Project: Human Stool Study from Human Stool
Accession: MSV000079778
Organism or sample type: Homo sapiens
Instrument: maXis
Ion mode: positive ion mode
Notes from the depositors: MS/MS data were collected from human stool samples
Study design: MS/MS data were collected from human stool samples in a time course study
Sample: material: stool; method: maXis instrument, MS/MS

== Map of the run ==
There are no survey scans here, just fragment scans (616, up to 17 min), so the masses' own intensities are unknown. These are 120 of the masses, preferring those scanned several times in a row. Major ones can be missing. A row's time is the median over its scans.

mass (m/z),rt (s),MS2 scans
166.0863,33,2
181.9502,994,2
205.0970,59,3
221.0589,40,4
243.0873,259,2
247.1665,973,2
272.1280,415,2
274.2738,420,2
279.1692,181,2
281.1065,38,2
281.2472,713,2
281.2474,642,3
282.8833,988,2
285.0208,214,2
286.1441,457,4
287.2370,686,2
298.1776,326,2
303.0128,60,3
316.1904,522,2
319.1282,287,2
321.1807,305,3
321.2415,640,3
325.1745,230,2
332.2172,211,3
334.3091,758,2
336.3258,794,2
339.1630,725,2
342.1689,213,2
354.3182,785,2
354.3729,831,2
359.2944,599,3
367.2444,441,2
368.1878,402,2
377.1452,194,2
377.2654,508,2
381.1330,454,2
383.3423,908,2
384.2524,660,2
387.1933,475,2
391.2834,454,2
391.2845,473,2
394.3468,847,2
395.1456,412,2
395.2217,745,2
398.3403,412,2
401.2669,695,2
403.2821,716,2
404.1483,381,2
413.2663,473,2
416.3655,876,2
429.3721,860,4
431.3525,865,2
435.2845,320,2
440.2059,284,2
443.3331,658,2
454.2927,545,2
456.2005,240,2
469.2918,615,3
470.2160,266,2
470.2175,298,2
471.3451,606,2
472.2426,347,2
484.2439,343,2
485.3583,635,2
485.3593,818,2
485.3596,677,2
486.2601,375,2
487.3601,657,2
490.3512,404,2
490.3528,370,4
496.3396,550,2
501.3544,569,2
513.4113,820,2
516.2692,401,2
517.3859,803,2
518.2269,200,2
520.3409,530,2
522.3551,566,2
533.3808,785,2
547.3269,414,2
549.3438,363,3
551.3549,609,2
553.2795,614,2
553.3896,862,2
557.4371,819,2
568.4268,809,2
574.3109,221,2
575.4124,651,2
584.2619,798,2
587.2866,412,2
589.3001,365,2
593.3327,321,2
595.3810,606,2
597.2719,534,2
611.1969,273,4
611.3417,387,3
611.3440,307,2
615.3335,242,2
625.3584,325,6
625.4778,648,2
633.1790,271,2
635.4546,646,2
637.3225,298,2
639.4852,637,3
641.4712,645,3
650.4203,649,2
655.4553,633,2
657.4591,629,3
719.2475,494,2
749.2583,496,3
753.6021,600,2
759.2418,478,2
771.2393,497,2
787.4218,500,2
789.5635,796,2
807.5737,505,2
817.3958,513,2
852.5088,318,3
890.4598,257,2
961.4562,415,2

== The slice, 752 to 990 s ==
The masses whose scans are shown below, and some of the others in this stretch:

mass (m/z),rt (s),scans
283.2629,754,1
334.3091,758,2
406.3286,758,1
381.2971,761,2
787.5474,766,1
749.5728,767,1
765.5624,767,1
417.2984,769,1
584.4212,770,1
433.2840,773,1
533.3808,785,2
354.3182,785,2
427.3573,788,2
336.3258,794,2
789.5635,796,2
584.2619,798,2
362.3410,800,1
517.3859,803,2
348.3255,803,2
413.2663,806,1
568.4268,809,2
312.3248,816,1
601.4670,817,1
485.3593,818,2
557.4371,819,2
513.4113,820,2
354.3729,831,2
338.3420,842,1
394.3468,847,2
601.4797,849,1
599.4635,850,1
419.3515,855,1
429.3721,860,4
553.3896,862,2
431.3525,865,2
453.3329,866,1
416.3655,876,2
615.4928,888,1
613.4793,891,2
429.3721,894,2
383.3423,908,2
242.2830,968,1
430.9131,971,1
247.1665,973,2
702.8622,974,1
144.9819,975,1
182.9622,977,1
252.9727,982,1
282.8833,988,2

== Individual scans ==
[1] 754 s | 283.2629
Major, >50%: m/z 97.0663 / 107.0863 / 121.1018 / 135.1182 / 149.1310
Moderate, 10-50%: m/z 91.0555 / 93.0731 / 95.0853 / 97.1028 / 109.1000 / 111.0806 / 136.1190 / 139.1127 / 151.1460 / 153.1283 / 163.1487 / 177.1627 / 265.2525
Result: The ion is C18H35O2+. A better scan would help confirm this. Confidence 0.92.
Fragment ions: 265.2525 C18H33O+ (loss of H2O); 153.1283 C10H17O+; 149.1310 C11H17+; 139.1127 C9H15O+; 135.1182 C10H15+; 121.1018 C9H13+; 111.0806 C7H11O+; 109.1000 C8H13+; 107.0863 C8H11+; 97.1028 C7H13+; 97.0663 C6H9O+; 95.0853 C7H11+; 91.0555 C7H7+
Chance of each structure for C18H34O2 [M+H]+: CC(CCCC(C)(C)O)C1CCC2C(O)CCCC12C 6%; 2-methylpropyl tetradec-7-enoate, CCCCCCC=CCCCCCC(=O)OCC(C)C 3%; not listed 91%

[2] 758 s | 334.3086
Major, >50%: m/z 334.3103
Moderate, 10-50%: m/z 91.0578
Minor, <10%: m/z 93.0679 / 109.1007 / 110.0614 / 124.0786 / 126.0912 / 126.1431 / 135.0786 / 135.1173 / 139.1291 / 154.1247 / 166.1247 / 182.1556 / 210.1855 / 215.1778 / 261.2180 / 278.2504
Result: Best ion formula, uncertain: C22H40NO+. A better scan would help confirm this.

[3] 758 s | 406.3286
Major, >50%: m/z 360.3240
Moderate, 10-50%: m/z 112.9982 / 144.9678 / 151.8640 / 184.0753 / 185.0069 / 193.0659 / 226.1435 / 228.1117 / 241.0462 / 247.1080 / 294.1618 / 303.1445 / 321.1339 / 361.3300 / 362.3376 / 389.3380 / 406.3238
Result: Mass differences fit CO2 to 362.3376, CH2O2 to 360.3240. Ranked ion formulas (unconfirmed): C25H44NO3+ 0.51. Top candidate: [M+H]+ of C25H43NO3. If C25H44NO3+: assigned ions: 362.3376 C24H44NO+, 360.3240 C24H42NO+, 226.1435 C12H20NO3+. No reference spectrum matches.

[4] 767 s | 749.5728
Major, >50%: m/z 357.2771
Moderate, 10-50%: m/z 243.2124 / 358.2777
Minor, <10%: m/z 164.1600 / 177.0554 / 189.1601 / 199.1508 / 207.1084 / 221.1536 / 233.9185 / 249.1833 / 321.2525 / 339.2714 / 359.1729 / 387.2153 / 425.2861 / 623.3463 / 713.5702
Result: Best ion formula, uncertain: C48H77O6+. Confidence 0.56.
Fragment ions: 425.2861 C24H41O6+; 357.2771 C24H37O2+; 339.2714 C24H35O+; 249.1833 C16H25O2+; 243.2124 C18H27+; 221.1536 C14H21O2+; 177.0554 C10H9O3+

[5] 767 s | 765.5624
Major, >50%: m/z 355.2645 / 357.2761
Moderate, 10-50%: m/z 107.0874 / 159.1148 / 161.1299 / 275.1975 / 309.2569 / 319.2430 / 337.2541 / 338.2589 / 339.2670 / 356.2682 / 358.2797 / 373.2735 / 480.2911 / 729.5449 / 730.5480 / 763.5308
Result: Best ion formula, uncertain: C48H77O7+. A better scan would help confirm this. Confidence 0.81.
Fragment ions: 729.5449 C48H73O5+ (loss of 2 H2O); 373.2735 C24H37O3+; 357.2761 C24H37O2+; 355.2645 C24H35O2+; 339.2670 C24H35O+; 337.2541 C24H33O+; 319.2430 C24H31+; 309.2569 C23H33+; 275.1975 C18H27O2+; 107.0874 C8H11+
Chance of each structure for C48H76O7 [M+H]+: CC(CCC(=O)OC1CCC2(C)C(C1)CC(O)C1C2CCC2(C)C(C(C)CCC(=O)O)CCC12)C1CCC2C3C(=O)CC4CC(O)CCC4(C)C3CCC12C 28%; not listed 72%

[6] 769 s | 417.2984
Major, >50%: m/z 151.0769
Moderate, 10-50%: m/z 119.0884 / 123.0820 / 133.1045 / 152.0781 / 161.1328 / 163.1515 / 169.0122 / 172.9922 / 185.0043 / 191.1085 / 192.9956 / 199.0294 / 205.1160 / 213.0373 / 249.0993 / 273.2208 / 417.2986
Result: Best ion formula, uncertain: C26H41O4+. Much of the strong signal is not assigned to this ion.

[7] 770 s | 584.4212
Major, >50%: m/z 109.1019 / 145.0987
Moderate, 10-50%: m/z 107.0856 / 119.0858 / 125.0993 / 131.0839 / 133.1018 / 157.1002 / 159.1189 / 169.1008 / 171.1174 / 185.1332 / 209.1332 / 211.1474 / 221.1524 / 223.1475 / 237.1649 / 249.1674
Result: Low-mass fragments fit 109.1019 C8H13+. No formula scored well. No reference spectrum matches.

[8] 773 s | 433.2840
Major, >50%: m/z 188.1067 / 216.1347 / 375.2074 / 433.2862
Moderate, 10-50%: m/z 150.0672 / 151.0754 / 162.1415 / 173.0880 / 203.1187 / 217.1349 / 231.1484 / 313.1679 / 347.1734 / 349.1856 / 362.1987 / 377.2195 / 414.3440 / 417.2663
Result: Best ion formula, uncertain: C28H37N2O2+. Confidence 0.76.
Fragment ions: 433.2862 precursor; 377.2195 C24H29N2O2+ (loss of C4H8); 375.2074 C24H27N2O2+ (loss of C4H10); 347.1734 C22H23N2O2+ (loss of C6H14); 231.1484 C14H19N2O+; 217.1349 C13H17N2O+; 203.1187 C12H15N2O+; 188.1067 C12H14NO+; 151.0754 C9H11O2+

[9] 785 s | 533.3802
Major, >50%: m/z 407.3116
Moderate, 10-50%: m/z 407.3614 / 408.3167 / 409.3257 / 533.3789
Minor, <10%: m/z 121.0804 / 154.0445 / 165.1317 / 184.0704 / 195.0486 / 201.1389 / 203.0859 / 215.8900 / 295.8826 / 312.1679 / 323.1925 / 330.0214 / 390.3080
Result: Ranked ion formulas (unconfirmed): C27H53N2O8+ 0.08. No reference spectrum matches.

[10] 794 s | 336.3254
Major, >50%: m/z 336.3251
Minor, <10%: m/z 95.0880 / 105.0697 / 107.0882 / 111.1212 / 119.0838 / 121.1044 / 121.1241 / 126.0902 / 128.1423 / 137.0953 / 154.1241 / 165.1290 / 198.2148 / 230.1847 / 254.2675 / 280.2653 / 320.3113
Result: The ion is C22H42NO+. A better scan would help confirm this.

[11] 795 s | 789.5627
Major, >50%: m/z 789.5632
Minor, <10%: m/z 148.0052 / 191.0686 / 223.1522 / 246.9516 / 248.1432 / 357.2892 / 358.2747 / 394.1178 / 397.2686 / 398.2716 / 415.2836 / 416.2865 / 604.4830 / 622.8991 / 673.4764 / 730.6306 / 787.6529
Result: Best ion formula, uncertain: C48H78NaO7+. A better scan would help confirm this.

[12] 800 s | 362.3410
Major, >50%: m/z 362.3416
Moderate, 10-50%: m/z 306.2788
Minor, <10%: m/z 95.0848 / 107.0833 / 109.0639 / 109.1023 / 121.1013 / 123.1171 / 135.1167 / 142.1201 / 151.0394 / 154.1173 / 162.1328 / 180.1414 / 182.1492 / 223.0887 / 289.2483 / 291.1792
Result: Best ion formula, uncertain: C24H44NO+.

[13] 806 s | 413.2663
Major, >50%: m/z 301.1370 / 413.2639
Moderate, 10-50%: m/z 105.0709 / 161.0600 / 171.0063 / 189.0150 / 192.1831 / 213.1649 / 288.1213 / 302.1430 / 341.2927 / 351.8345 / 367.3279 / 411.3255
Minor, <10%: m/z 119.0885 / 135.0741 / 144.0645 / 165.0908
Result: The ion is C24H38NaO4+.

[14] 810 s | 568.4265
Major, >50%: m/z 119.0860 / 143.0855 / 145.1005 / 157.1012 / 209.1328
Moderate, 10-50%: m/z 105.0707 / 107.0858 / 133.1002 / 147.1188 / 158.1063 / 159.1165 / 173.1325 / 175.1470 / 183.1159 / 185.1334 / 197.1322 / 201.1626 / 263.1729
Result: Ranked ion formulas (unconfirmed): C32H58NO7+ 0.08. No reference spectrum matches.

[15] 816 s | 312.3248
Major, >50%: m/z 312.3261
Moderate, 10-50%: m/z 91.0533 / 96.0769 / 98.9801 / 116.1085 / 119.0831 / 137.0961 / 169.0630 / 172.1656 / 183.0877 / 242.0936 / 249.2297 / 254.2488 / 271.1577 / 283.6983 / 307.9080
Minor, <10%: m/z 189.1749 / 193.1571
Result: Best ion formula, uncertain: C20H42NO+. A better scan would help confirm this.

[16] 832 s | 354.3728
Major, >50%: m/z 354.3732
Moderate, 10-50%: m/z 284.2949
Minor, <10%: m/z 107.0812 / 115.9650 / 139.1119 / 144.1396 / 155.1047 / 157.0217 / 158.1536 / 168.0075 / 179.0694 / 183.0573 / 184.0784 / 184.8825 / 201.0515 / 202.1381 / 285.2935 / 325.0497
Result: The ion is C23H48NO+. A better scan would help confirm this.

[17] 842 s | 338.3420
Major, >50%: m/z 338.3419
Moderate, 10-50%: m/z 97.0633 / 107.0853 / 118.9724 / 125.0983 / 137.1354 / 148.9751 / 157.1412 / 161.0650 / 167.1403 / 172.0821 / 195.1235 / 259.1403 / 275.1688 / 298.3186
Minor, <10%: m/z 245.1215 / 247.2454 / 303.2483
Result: Best ion formula, uncertain: C22H44NO+. A better scan would help confirm this.

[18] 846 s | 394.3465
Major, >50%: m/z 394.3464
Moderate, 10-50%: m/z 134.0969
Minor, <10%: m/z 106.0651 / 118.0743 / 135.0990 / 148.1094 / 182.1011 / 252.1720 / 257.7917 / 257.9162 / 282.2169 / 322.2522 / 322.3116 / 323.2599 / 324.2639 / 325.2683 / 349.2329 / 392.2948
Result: [M+H]+ of C28H43N; a weak lead is DODPA, CC(C)(C)CC(C)(C)c1ccc(Nc2ccc(C(C)(C)CC(C)(C)C)cc2)cc1 or something close to it. A better scan would help confirm this. Confidence 0.55.
Fragment ions: 394.3464 precursor; 322.2522 C23H32N+ (loss of C5H12); 252.1720 C18H22N+; 134.0969 C9H12N+; 106.0651 C7H8N+
Chance of each structure for C28H43N [M+H]+: DODPA, CC(C)(C)CC(C)(C)c1ccc(Nc2ccc(C(C)(C)CC(C)(C)C)cc2)cc1 42%; CCC(C)CC(C)(C)c1ccc(Nc2ccc(C(C)(C)CC(C)(C)C)cc2)cc1 4%; not listed 54%

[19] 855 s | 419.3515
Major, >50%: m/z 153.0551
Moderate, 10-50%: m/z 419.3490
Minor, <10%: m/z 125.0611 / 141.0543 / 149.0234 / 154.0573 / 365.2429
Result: Ion C27H47O3+, likely [M+H]+ of C27H46O3; structure open. A better scan would help confirm this. Confidence 0.71.
Fragment ions: 419.3490 precursor; 153.0551 C8H9O3+; 141.0543 C7H9O3+; 125.0611 C7H9O2+

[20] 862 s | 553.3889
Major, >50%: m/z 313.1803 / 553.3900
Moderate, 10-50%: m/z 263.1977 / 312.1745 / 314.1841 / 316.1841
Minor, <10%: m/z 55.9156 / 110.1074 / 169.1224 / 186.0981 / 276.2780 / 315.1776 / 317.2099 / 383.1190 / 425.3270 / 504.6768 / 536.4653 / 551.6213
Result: Best ion formula, uncertain: C35H53O5+. A better scan would help confirm this. Confidence 0.77.
Fragment ions: 553.3900 precursor; 425.3270 C25H45O5+; 317.2099 C20H29O3+; 313.1803 C20H25O3+; 263.1977 C17H27O2+; 169.1224 C10H17O2+
Chance of each structure for C35H52O5 [M+H]+: 8-Hydroxyhyperforin 8,1-hemiacetal, CC(C)=CCCC1(C)C(CC=C(C)C)CC2(CC=C(C)C)C(=O)C3(CC=C(C)C)OC2(O)C1(C(=O)C(C)C)C3=O 10%; not listed 90%

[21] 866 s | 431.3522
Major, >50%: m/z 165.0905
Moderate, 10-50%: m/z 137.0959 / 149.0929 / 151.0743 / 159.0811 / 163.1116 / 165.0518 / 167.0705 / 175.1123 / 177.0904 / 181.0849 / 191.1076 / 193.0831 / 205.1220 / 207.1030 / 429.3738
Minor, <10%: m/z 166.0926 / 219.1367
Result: Best ion formula, uncertain: C28H47O3+. A better scan would help confirm this. Confidence 0.75.
Fragment ions: 219.1367 C14H19O2+; 207.1030 C12H15O3+; 205.1220 C13H17O2+; 191.1076 C12H15O2+; 181.0849 C10H13O3+; 177.0904 C11H13O2+; 175.1123 C12H15O+; 167.0705 C9H11O3+; 165.0905 C10H13O2+; 163.1116 C11H15O+; 159.0811 C11H11O+; 151.0743 C9H11O2+; 137.0959 C9H13O+

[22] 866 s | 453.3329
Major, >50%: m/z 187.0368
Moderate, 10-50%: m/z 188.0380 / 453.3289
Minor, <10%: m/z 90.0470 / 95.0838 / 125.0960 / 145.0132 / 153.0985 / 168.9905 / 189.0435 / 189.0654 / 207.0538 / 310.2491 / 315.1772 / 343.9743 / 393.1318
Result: Best ion formula, uncertain: C28H46NaO3+. Confidence 0.58.
Chance of each structure for C28H46O3 [M+Na]+: Cc1c(O)cc2c(c1C=O)OC(C)(CCCC(C)CCCC(C)CCCC(C)C)CC2 11%; Cc1cc(O)c(C=O)c2c1OC(C)(CCCC(C)CCCC(C)CCCC(C)C)CC2 10%; CC(=O)c1c(O)ccc2c1OC(C)(CCCC(C)CCCC(C)CCCC(C)C)CC2 6%; CC(=O)c1cc2c(cc1O)OC(C)(CCCC(C)CCCC(C)CCCC(C)C)CC2 4%; not listed 69%

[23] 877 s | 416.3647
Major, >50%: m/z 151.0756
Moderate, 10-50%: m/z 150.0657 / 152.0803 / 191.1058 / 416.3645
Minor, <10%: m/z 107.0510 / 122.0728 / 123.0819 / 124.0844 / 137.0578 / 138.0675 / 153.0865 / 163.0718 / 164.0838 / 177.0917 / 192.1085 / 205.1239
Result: Ranked ion formulas (unconfirmed): C26H46N3O+ 0.14. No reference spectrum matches.

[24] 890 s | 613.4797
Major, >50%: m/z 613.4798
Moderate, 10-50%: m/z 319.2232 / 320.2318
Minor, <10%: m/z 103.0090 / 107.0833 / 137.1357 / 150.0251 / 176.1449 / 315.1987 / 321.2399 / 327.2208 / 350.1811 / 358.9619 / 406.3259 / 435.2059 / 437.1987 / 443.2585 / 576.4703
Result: Ranked ion formulas (unconfirmed): C34H65N2O7+ 0.08. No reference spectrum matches.

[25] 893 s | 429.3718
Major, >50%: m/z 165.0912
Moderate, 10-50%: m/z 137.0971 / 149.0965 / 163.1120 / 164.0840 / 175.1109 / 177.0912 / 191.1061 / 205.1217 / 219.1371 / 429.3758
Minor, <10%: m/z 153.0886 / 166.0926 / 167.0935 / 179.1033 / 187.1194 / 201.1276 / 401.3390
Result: Best ion formula, uncertain: C29H49O2+. Confidence 0.82. Likely class: Prenol lipids.
Fragment ions: 429.3758 precursor; 401.3390 C27H45O2+ (loss of C2H4); 219.1371 C14H19O2+; 205.1217 C13H17O2+; 201.1276 C14H17O+; 191.1061 C12H15O2+; 177.0912 C11H13O2+; 175.1109 C12H15O+; 165.0912 C10H13O2+; 163.1120 C11H15O+; 149.0965 C10H13O+; 137.0971 C9H13O+

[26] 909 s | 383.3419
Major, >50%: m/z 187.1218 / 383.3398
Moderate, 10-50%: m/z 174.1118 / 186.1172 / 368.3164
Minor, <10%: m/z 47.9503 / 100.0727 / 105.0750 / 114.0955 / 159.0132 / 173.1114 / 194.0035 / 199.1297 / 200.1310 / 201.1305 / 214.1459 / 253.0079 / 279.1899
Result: Best ion formula, uncertain: C26H43N2+. Confidence 0.52.
Fragment ions: 383.3398 precursor; 187.1218 C12H15N2+

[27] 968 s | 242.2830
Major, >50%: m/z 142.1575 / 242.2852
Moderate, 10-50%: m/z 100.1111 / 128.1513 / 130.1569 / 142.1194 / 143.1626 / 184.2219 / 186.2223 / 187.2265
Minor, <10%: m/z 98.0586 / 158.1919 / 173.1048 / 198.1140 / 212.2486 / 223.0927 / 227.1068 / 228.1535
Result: [M]+ of C16H36N; best candidate, uncertain: Tetrabutylammonium, CCCC[N+](CCCC)(CCCC)CCCC.

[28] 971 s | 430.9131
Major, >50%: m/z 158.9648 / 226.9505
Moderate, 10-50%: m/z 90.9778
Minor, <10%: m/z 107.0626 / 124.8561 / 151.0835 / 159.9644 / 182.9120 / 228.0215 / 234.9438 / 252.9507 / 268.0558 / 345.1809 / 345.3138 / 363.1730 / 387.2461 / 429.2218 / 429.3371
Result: Likely salt cluster ion. Confidence 0.89.

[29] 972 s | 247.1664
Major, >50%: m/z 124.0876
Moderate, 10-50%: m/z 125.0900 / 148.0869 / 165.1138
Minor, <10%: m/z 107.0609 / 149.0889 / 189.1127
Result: Best ion formula, uncertain: C12H19N6+. Confidence 0.74.
Fragment ions: 189.1127 C10H13N4+ (loss of C2H6N2); 165.1138 C8H13N4+ (loss of C4H6N2); 148.0869 C8H10N3+ (loss of C4H9N3); 124.0876 C6H10N3+; 107.0609 C6H7N2+

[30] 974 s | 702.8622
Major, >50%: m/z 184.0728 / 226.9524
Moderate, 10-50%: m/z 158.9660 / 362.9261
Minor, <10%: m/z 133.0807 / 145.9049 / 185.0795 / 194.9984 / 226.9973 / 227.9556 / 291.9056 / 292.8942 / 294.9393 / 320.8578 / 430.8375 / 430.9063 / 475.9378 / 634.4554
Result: Likely salt cluster ion. A better scan would help confirm this. Confidence 0.71.

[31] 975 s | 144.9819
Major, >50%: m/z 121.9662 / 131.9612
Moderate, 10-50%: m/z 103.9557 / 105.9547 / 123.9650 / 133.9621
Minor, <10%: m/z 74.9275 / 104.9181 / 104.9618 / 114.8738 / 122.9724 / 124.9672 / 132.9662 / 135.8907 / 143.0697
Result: Likely inorganic or metal-containing ion. Confidence 0.80.

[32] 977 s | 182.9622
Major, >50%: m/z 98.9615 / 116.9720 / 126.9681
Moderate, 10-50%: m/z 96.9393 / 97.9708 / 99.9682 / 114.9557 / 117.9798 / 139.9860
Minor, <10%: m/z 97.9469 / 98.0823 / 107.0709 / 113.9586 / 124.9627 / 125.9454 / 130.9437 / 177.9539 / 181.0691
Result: Likely inorganic or metal-containing ion. Confidence 0.80.

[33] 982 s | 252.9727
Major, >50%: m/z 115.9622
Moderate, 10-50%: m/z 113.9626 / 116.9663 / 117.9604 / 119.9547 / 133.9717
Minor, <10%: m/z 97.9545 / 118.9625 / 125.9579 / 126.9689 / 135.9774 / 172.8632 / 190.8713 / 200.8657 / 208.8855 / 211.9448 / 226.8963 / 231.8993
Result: Likely inorganic or metal-containing ion. Confidence 0.80.

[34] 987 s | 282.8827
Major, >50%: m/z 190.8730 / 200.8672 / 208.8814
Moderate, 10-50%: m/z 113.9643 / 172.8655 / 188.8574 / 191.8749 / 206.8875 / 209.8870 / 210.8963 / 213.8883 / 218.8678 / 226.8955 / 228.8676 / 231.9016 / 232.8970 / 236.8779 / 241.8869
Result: Likely inorganic or metal-containing ion. Confidence 0.80.

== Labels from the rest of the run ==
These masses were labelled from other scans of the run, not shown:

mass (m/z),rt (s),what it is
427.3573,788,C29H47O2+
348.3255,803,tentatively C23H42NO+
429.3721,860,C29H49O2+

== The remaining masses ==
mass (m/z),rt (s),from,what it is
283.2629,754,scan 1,probably C18H35O2+
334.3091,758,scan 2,tentatively C22H40NO+
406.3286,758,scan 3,not assigned
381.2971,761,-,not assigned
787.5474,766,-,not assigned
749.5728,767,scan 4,tentatively C48H77O6+
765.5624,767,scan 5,tentatively C48H77O7+
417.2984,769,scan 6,tentatively C26H41O4+ (the spectrum may be mixed)
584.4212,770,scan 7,not assigned
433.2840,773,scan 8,tentatively C28H37N2O2+
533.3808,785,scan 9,not assigned
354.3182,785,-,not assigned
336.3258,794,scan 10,probably C22H42NO+
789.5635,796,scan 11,tentatively C48H78NaO7+
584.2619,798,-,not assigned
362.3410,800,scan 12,tentatively C24H44NO+
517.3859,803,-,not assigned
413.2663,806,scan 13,probably C24H38NaO4+
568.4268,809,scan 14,not assigned
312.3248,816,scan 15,tentatively C20H42NO+
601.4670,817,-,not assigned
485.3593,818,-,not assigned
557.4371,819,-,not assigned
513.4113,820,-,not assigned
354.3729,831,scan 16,probably C23H48NO+
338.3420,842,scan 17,tentatively C22H44NO+
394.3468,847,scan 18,"tentatively DODPA or an isomer, C28H43N [M+H]+, usually a lab contaminant"
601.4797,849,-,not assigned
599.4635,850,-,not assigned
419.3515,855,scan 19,probably C27H46O3 [M+H]+
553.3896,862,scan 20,tentatively C35H53O5+
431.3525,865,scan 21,tentatively C28H47O3+
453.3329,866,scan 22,tentatively C28H46NaO3+
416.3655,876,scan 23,not assigned
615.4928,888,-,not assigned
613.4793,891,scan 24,not assigned
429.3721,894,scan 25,tentatively C29H49O2+
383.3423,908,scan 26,tentatively C26H43N2+
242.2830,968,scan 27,"tentatively Tetrabutylammonium, C16H36N [M]+, usually a lab contaminant"
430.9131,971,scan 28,probably a salt cluster ion
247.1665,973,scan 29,tentatively C12H19N6+
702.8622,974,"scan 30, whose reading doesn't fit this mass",not assigned
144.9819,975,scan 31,probably an inorganic or metal-containing ion
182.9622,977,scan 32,probably an inorganic or metal-containing ion
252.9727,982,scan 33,probably an inorganic or metal-containing ion
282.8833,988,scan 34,probably an inorganic or metal-containing ion